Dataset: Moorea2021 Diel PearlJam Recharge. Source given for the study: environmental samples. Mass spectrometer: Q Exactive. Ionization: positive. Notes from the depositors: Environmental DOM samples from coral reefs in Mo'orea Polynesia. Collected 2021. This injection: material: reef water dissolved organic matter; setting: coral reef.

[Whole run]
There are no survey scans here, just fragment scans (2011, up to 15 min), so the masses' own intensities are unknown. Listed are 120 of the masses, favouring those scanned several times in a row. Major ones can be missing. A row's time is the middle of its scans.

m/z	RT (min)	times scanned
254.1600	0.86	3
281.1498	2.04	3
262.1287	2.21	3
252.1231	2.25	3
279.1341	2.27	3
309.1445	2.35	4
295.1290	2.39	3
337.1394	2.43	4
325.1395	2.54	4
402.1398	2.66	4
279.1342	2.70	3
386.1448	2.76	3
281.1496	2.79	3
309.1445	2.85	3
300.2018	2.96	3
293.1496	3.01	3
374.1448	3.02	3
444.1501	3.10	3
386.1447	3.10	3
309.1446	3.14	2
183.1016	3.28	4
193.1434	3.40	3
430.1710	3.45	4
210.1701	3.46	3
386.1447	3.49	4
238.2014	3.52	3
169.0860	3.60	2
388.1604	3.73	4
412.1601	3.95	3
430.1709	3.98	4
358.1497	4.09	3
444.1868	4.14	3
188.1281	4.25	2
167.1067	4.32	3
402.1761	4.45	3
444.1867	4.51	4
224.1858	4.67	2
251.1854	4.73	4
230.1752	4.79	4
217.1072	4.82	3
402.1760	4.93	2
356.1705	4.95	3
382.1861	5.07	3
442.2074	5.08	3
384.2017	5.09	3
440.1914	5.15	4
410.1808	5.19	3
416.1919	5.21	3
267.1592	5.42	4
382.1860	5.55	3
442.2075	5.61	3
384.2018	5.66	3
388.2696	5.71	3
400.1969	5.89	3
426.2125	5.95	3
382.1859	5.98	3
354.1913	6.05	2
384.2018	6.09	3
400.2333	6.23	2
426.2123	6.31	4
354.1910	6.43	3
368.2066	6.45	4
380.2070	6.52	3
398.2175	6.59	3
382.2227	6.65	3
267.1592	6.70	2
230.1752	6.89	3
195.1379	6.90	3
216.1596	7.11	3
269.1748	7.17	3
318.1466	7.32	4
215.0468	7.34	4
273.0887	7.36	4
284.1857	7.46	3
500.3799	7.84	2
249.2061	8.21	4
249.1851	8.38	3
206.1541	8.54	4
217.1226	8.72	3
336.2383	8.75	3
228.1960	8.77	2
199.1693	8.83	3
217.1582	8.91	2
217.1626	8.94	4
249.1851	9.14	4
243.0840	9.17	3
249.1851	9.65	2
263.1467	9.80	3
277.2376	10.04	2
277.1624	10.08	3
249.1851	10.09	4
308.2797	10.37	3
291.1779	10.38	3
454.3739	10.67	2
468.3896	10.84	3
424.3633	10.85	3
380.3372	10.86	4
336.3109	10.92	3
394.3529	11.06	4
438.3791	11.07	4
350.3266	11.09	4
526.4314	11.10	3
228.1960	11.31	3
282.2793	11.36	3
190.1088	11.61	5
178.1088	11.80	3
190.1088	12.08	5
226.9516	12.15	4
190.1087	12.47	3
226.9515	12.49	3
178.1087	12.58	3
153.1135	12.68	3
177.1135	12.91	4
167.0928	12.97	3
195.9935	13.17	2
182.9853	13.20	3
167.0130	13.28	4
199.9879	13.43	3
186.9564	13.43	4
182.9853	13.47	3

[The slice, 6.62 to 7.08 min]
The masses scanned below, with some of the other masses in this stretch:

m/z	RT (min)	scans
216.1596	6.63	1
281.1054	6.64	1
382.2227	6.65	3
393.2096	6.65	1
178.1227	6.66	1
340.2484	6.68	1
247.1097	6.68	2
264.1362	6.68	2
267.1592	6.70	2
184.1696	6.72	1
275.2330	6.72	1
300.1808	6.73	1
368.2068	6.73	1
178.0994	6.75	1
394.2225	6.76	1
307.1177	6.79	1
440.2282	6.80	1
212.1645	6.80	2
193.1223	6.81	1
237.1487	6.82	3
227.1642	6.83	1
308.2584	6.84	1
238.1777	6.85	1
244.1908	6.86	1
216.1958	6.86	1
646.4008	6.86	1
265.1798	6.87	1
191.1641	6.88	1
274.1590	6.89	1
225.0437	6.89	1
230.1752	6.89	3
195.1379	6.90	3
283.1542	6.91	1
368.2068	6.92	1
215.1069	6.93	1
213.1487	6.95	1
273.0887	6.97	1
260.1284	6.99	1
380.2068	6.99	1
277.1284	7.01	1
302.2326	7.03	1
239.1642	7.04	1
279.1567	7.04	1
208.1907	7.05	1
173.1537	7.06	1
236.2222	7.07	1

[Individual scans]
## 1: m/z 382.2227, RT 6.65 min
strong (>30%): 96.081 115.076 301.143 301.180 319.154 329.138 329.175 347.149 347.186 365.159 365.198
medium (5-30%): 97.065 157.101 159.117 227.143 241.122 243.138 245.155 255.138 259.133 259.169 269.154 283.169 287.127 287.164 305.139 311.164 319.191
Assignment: The ion is C20H32NO6+. (p = 1.00).
Fragment ions: m/z 347.186 C20H27O5+ (H2O + NH3 lost); m/z 329.175 C20H25O4+ (2 H2O + NH3 lost); m/z 319.191 C19H27O4+ (CH5NO2 lost); m/z 319.154 C18H23O5+; m/z 311.164 C20H23O3+; m/z 305.139 C17H21O5+; m/z 301.180 C19H25O3+; m/z 301.143 C18H21O4+; m/z 287.164 C18H23O3+; m/z 283.169 C19H23O2+; m/z 269.154 C18H21O2+; m/z 259.169 C17H23O2+; m/z 255.138 C17H19O2+; m/z 245.155 C16H21O2+; m/z 159.117 C12H15+; m/z 157.101 C12H13+; m/z 115.076 C6H11O2+; m/z 97.065 C6H9O+

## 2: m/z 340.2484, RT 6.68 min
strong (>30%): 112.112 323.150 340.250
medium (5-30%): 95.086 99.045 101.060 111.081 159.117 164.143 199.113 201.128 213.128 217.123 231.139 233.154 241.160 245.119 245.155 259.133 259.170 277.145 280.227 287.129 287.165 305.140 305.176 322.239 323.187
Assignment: Ion formula probably C19H34NO4+.

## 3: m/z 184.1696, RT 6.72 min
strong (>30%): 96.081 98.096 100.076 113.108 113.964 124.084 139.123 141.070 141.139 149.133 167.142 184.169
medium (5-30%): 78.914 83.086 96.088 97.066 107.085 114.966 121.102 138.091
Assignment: The ion is C11H22NO+.

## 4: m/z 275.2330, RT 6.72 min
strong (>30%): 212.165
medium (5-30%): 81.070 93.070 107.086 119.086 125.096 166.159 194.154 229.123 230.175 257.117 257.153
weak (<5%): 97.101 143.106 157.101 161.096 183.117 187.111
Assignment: Ion formula probably C14H31N2O3+. Another ion of the same compound would help confirm this. (p = 0.74).
Fragment ions: m/z 230.175 C12H24NO3+ (C2H7N lost); m/z 212.165 C12H22NO2+; m/z 194.154 C12H20NO+; m/z 166.159 C11H20N+; m/z 143.106 C8H15O2+; m/z 125.096 C8H13O+; m/z 119.086 C9H11+; m/z 107.086 C8H11+; m/z 97.101 C7H13+; m/z 93.070 C7H9+; m/z 81.070 C6H9+

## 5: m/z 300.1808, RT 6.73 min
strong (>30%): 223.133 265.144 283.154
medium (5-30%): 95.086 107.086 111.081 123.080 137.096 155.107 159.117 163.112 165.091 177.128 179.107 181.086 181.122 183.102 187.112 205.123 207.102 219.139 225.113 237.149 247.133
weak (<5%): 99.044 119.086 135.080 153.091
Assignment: C15H26NO5+; most likely C15H22O5 as [M+NH4]+. No structure assigned. (p = 0.98).
Fragment ions: m/z 283.154 C15H23O5+ (NH3 lost); m/z 265.144 C15H21O4+ (H2O + NH3 lost); m/z 247.133 C15H19O3+ (2 H2O + NH3 lost); m/z 237.149 C14H21O3+ (CH5NO2 lost); m/z 225.113 C12H17O4+ (C3H9NO lost); m/z 223.133 C13H19O3+ (C2H7NO2 lost); m/z 219.139 C14H19O2+; m/z 207.102 C12H15O3+; m/z 205.123 C13H17O2+; m/z 187.112 C13H15O+; m/z 183.102 C10H15O3+; m/z 181.122 C11H17O2+; m/z 181.086 C10H13O3+; m/z 179.107 C11H15O2+; m/z 177.128 C12H17O+; m/z 165.091 C10H13O2+; m/z 163.112 C11H15O+; m/z 159.117 C12H15+; m/z 155.107 C9H15O2+; m/z 153.091 C9H13O2+; m/z 137.096 C9H13O+; m/z 135.080 C9H11O+; m/z 123.080 C8H11O+; m/z 119.086 C9H11+; m/z 111.081 C7H11O+; m/z 107.086 C8H11+; m/z 99.044 C5H7O2+; m/z 95.086 C7H11+

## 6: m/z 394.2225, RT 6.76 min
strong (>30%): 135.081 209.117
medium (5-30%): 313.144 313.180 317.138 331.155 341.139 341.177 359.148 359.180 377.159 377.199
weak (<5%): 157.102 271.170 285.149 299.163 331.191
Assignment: Likely Bisphenol A bis(2,3-dihydroxypropyl) ether, CC(C)(c1ccc(OCC(O)CO)cc1)c1ccc(OCC(O)CO)cc1 or a close isomer (C21H28O6, [M+NH4]+). (p = 0.90). Class: Benzene and substituted derivatives.
Fragment ions: m/z 331.191 C20H27O4+ (CH5NO2 lost); m/z 331.155 C19H23O5+; m/z 317.138 C18H21O5+; m/z 313.180 C20H25O3+; m/z 313.144 C19H21O4+; m/z 285.149 C18H21O3+; m/z 271.170 C18H23O2+; m/z 209.117 C12H17O3+; m/z 157.102 C12H13+; m/z 135.081 C9H11O+
Candidates for C21H28O6 [M+NH4]+, with the chance of each: Bisphenol A bis(2,3-dihydroxypropyl) ether, CC(C)(c1ccc(OCC(O)CO)cc1)c1ccc(OCC(O)CO)cc1 (0.45); other (0.55)

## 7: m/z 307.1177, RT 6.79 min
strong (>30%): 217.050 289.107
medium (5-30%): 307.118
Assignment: C16H19O6+; most likely C16H18O6 as [M+H]+. No structure assigned. (p = 0.94).
Fragment ions: m/z 307.118 C16H19O6+ precursor; m/z 289.107 C16H17O5+ (H2O lost); m/z 217.050 C12H9O4+ (C4H10O2 lost)

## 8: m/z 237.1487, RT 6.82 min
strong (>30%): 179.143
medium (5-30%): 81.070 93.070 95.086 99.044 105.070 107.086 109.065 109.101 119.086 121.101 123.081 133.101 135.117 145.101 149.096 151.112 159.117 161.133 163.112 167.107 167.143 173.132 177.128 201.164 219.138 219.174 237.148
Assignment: C14H21O3+; most likely C14H20O3 as [M+H]+. No structure assigned. (p = 0.79).
Fragment ions: m/z 237.148 C14H21O3+ precursor; m/z 219.138 C14H19O2+ (H2O lost); m/z 179.143 C12H19O+ (C2H2O2 lost); m/z 177.128 C12H17O+ (C2H4O2 lost); m/z 173.132 C13H17+ (CH2O2 + H2O lost); m/z 167.143 C11H19O+ (C3H2O2 lost); m/z 167.107 C10H15O2+ (C4H6O lost); m/z 163.112 C11H15O+ (C3H6O2 lost); m/z 161.133 C12H17+ (C2H4O3 lost); m/z 159.117 C12H15+ (C2H6O3 lost); m/z 151.112 C10H15O+ (C4H6O2 lost); m/z 149.096 C10H13O+ (C4H8O2 lost); m/z 145.101 C11H13+ (C3H8O3 lost); m/z 135.117 C10H15+; m/z 133.101 C10H13+; m/z 123.081 C8H11O+; m/z 121.101 C9H13+; m/z 119.086 C9H11+; m/z 109.101 C8H13+; m/z 109.065 C7H9O+; m/z 107.086 C8H11+; m/z 105.070 C8H9+; m/z 99.044 C5H7O2+; m/z 95.086 C7H11+; m/z 93.070 C7H9+; m/z 81.070 C6H9+

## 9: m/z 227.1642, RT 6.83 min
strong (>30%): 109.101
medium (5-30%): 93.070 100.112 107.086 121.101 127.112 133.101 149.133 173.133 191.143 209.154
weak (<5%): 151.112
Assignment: The ion is C13H23O3+. (p = 1.00).
Fragment ions: m/z 209.154 C13H21O2+ (H2O lost); m/z 191.143 C13H19O+ (2 H2O lost); m/z 173.133 C13H17+ (3 H2O lost); m/z 151.112 C10H15O+ (C3H8O2 lost); m/z 149.133 C11H17+ (C2H6O3 lost); m/z 133.101 C10H13+; m/z 127.112 C8H15O+; m/z 121.101 C9H13+; m/z 109.101 C8H13+; m/z 107.086 C8H11+; m/z 93.070 C7H9+

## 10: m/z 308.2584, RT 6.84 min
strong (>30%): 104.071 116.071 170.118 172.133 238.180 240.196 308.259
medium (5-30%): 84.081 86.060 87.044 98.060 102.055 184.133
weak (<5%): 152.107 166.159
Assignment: The ion is C19H34NO2+. (p = 1.00).
Fragment ions: m/z 308.259 C19H34NO2+ precursor; m/z 240.196 C14H26NO2+ (C5H8 lost); m/z 238.180 C14H24NO2+ (C5H10 lost); m/z 184.133 C10H18NO2+; m/z 172.133 C9H18NO2+; m/z 170.118 C9H16NO2+; m/z 166.159 C11H20N+; m/z 152.107 C9H14NO+; m/z 116.071 C5H10NO2+; m/z 104.071 C4H10NO2+; m/z 102.055 C4H8NO2+; m/z 98.060 C5H8NO+; m/z 87.044 C4H7O2+; m/z 86.060 C4H8NO+; m/z 84.081 C5H10N+

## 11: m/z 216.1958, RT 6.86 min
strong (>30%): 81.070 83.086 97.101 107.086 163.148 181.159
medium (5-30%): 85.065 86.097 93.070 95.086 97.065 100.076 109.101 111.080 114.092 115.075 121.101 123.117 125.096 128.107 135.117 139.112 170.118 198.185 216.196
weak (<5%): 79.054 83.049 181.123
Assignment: The ion is C12H26NO2+. (p = 1.00).
Fragment ions: m/z 216.196 C12H26NO2+ precursor; m/z 198.185 C12H24NO+ (H2O lost); m/z 181.159 C12H21O+ (H2O + NH3 lost); m/z 163.148 C12H19+ (2 H2O + NH3 lost); m/z 139.112 C9H15O+; m/z 135.117 C10H15+; m/z 128.107 C7H14NO+ (C5H12O lost); m/z 123.117 C9H15+; m/z 121.101 C9H13+; m/z 115.075 C6H11O2+; m/z 114.092 C6H12NO+; m/z 111.080 C7H11O+; m/z 109.101 C8H13+; m/z 107.086 C8H11+; m/z 100.076 C5H10NO+; m/z 97.101 C7H13+; m/z 97.065 C6H9O+; m/z 95.086 C7H11+; m/z 93.070 C7H9+; m/z 86.097 C5H12N+; m/z 85.065 C5H9O+; m/z 83.086 C6H11+; m/z 83.049 C5H7O+; m/z 81.070 C6H9+; m/z 79.054 C6H7+

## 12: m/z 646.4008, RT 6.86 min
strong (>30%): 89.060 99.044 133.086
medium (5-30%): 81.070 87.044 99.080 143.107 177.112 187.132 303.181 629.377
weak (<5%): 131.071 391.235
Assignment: C29H60NO14+; most likely C29H56O14 as [M+NH4]+. No structure assigned. (p = 0.98). Class: Carboxylic acids and derivatives.
Fragment ions: m/z 629.377 C29H57O14+ (NH3 lost); m/z 303.181 C15H27O6+; m/z 187.132 C10H19O3+; m/z 177.112 C8H17O4+; m/z 143.107 C8H15O2+; m/z 133.086 C6H13O3+; m/z 131.071 C6H11O3+; m/z 99.080 C6H11O+; m/z 99.044 C5H7O2+; m/z 89.060 C4H9O2+; m/z 87.044 C4H7O2+; m/z 81.070 C6H9+
Candidates for C29H56O14 [M+NH4]+, with the chance of each: C#CCOCCOCCOCCOCCOCCOCCOCCOCCOCCOCCOCCOCCOCCO (0.21); other (0.79)

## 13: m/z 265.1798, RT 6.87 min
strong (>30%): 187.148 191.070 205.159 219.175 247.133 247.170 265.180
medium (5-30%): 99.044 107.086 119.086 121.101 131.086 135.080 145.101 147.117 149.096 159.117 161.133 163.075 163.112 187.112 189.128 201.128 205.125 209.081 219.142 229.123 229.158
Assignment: The ion is C16H25O3+. (p = 0.99).
Fragment ions: m/z 265.180 C16H25O3+ precursor; m/z 247.170 C16H23O2+ (H2O lost); m/z 229.158 C16H21O+ (2 H2O lost); m/z 219.175 C15H23O+ (CH2O2 lost); m/z 205.159 C14H21O+ (C2H4O2 lost); m/z 201.128 C14H17O+; m/z 189.128 C13H17O+ (C3H8O2 lost); m/z 187.148 C14H19+ (C2H6O3 lost); m/z 187.112 C13H15O+; m/z 163.112 C11H15O+; m/z 163.075 C10H11O2+; m/z 161.133 C12H17+; m/z 159.117 C12H15+; m/z 149.096 C10H13O+; m/z 147.117 C11H15+; m/z 145.101 C11H13+; m/z 135.080 C9H11O+; m/z 131.086 C10H11+; m/z 121.101 C9H13+; m/z 119.086 C9H11+; m/z 107.086 C8H11+; m/z 99.044 C5H7O2+

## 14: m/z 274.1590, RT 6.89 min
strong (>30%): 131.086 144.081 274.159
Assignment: C20H20N+; most likely C20H19N as [M+H]+. No structure assigned. (p = 0.95).
Fragment ions: m/z 274.159 C20H20N+ precursor; m/z 144.081 C10H10N+; m/z 131.086 C10H11+

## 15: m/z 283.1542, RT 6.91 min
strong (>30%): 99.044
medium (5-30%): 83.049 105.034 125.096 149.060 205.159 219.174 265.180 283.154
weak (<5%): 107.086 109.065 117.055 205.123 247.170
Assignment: The ion is C15H23O5+. (p = 1.00).
Fragment ions: m/z 283.154 C15H23O5+ precursor; m/z 205.159 C14H21O+ (CH2O4 lost); m/z 205.123 C13H17O2+ (C2H6O3 lost); m/z 149.060 C9H9O2+; m/z 125.096 C8H13O+; m/z 117.055 C5H9O3+; m/z 109.065 C7H9O+; m/z 107.086 C8H11+; m/z 105.034 C7H5O+; m/z 99.044 C5H7O2+; m/z 83.049 C5H7O+

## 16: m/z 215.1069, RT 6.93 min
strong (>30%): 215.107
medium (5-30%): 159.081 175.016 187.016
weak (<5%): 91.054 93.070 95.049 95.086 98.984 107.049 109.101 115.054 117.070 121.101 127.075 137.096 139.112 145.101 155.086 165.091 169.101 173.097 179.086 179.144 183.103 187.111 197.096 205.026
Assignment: The ion is C14H15O2+.

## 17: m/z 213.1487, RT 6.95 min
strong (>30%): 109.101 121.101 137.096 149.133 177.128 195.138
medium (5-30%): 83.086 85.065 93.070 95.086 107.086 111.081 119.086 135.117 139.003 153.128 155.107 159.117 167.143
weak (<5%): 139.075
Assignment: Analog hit: Loliolide | CC1(C)CC(O)CC2(C)OC(=O)C=C12 | [M+H]+ | delta +16.0313 | +CH4. 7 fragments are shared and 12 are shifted. That gives C12H20O3 ([M+H]+). The formula is firmer than the structure.
Fragment ions: m/z 195.138 C12H19O2+ (H2O lost); m/z 177.128 C12H17O+ (2 H2O lost); m/z 167.143 C11H19O+ (CH2O2 lost); m/z 159.117 C12H15+ (3 H2O lost); m/z 153.128 C10H17O+ (C2H4O2 lost); m/z 149.133 C11H17+ (CH2O2 + H2O lost); m/z 139.075 C8H11O2+ (C4H10O lost); m/z 137.096 C9H13O+ (C3H8O2 lost); m/z 135.117 C10H15+ (C2H6O3 lost); m/z 121.101 C9H13+ (C3H8O3 lost); m/z 119.086 C9H11+; m/z 111.081 C7H11O+; m/z 109.101 C8H13+; m/z 107.086 C8H11+; m/z 95.086 C7H11+; m/z 93.070 C7H9+

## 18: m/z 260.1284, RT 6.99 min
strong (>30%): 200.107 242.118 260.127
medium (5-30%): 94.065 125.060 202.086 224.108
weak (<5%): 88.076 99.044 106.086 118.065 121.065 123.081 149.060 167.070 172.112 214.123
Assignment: C15H18NO3+; most likely C15H17NO3 as [M+H]+. No structure assigned. (p = 0.87).
Fragment ions: m/z 260.127 C15H18NO3+ precursor; m/z 242.118 C15H16NO2+ (H2O lost); m/z 224.108 C15H14NO+ (2 H2O lost); m/z 214.123 C14H16NO+ (CH2O2 lost); m/z 202.086 C12H12NO2+ (C3H6O lost); m/z 200.107 C13H14NO+ (C2H4O2 lost); m/z 172.112 C12H14N+ (C3H4O3 lost); m/z 167.070 C9H11O3+ (C6H7N lost); m/z 149.060 C9H9O2+; m/z 125.060 C7H9O2+; m/z 123.081 C8H11O+; m/z 121.065 C8H9O+; m/z 118.065 C8H8N+; m/z 106.086 C4H12NO2+; m/z 99.044 C5H7O2+; m/z 94.065 C6H8N+; m/z 88.076 C4H10NO+

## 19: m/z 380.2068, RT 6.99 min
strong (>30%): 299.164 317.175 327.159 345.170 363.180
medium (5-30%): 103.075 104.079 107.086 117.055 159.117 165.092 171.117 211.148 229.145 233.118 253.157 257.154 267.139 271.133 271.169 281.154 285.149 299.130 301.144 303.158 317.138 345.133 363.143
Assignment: C20H30NO6+; most likely C20H26O6 as [M+NH4]+. No structure assigned. (p = 0.94).
Fragment ions: m/z 363.180 C20H27O6+ (NH3 lost); m/z 345.170 C20H25O5+ (H2O + NH3 lost); m/z 327.159 C20H23O4+ (2 H2O + NH3 lost); m/z 317.175 C19H25O4+ (CH5NO2 lost); m/z 317.138 C18H21O5+; m/z 301.144 C18H21O4+; m/z 299.164 C19H23O3+; m/z 285.149 C18H21O3+; m/z 281.154 C19H21O2+; m/z 271.169 C18H23O2+; m/z 271.133 C17H19O3+; m/z 267.139 C18H19O2+; m/z 257.154 C17H21O2+; m/z 233.118 C14H17O3+; m/z 229.145 C12H21O4+; m/z 211.148 C16H19+; m/z 171.117 C13H15+; m/z 165.092 C10H13O2+; m/z 159.117 C12H15+; m/z 117.055 C5H9O3+; m/z 107.086 C8H11+; m/z 103.075 C5H11O2+

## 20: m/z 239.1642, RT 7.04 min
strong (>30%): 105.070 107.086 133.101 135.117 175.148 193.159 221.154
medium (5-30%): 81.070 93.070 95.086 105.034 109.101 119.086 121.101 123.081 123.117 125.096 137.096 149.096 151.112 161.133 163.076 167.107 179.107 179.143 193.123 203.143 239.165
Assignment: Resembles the [M+H-H2O]+ spectrum of 5-hydroxyculmorin (CC1(C)C(O)CCC2(C)C3C(O)CC2(C)C(O)C31, m/z 237.1849); the precursor differs by +O -CH2. (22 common, 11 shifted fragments) That gives C14H23O3+. The scaffold is a hypothesis.
Fragment ions: m/z 239.165 C14H23O3+ precursor; m/z 221.154 C14H21O2+ (H2O lost); m/z 203.143 C14H19O+ (2 H2O lost); m/z 193.159 C13H21O+ (CH2O2 lost); m/z 179.143 C12H19O+ (C2H4O2 lost); m/z 179.107 C11H15O2+ (C3H8O lost); m/z 175.148 C13H19+ (CH2O2 + H2O lost); m/z 161.133 C12H17+ (C2H6O3 lost); m/z 151.112 C10H15O+ (C4H8O2 lost); m/z 149.096 C10H13O+ (C4H10O2 lost); m/z 137.096 C9H13O+; m/z 135.117 C10H15+; m/z 133.101 C10H13+; m/z 125.096 C8H13O+; m/z 123.117 C9H15+; m/z 123.081 C8H11O+; m/z 121.101 C9H13+; m/z 119.086 C9H11+; m/z 109.101 C8H13+; m/z 107.086 C8H11+; m/z 105.070 C8H9+; m/z 95.086 C7H11+; m/z 93.070 C7H9+; m/z 81.070 C6H9+

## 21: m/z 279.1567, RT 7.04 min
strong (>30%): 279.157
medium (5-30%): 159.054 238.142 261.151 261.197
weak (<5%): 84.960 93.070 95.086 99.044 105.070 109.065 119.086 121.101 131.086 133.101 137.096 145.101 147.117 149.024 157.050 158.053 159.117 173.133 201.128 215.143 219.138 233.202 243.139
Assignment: The ion is C14H24NaO4+. Another ion of the same compound would help confirm this.

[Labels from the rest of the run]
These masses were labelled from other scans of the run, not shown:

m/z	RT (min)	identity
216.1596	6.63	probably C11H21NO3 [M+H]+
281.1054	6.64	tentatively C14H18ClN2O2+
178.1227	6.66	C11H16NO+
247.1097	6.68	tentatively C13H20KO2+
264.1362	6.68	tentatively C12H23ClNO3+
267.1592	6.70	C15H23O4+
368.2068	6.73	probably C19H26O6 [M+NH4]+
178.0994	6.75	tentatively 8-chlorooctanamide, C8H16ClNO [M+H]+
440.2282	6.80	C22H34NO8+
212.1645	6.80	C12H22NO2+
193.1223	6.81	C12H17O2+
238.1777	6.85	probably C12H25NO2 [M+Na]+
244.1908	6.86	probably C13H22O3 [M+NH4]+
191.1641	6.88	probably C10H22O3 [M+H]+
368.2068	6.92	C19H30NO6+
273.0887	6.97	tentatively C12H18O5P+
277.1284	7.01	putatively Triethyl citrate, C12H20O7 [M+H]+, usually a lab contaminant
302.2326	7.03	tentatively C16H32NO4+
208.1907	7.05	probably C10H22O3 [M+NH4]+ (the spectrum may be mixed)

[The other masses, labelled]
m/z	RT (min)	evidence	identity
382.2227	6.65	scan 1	C20H32NO6+
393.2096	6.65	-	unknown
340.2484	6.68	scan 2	tentatively C19H34NO4+
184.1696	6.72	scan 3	probably C11H22NO+
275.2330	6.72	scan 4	tentatively C14H31N2O3+
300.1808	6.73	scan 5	probably C15H22O5 [M+NH4]+
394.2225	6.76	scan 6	likely Bisphenol A bis(2,3-dihydroxypropyl) ether or an isomer, C21H28O6 [M+NH4]+, usually a lab contaminant
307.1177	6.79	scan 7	probably C16H18O6 [M+H]+
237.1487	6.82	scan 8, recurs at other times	probably C14H20O3 [M+H]+ (perhaps background, or a peak's tail)
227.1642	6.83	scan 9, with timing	probably [M+H]+ of the molecule that gives 244.1908 (C13H22O3)
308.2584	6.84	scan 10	C19H34NO2+
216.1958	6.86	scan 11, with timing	probably [M+H]+ of the molecule that gives 238.1777 (C12H25NO2)
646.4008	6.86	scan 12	probably C29H56O14 [M+NH4]+
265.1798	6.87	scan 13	C16H25O3+
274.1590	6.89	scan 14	probably C20H19N [M+H]+
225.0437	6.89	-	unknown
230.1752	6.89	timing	probably [M+NH4]+ of the molecule that gives 213.1487 (C12H20O3)
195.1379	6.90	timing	probably [M+H-H2O]+ of the molecule that gives 213.1487 (C12H20O3)
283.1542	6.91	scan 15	C15H23O5+
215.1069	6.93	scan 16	probably C14H15O2+
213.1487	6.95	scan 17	probably C12H20O3 [M+H]+
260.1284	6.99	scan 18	probably C15H17NO3 [M+H]+
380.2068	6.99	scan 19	probably C20H26O6 [M+NH4]+
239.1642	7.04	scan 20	C14H23O3+
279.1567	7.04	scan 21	probably C14H24NaO4+
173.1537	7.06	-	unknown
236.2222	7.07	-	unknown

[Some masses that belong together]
- At 6.85 min, 2 masses probably come from one molecule, C12H25NO2: 238.1777 [M+Na]+ and 216.1958 [M+H]+.
- At 6.86 min, 2 masses probably come from one molecule, C13H22O3: 244.1908 [M+NH4]+ and 227.1642 [M+H]+.
- At 6.95 min, 3 masses probably come from one molecule, C12H20O3: 213.1487 [M+H]+, 230.1752 [M+NH4]+ and 195.1379 [M+H-H2O]+.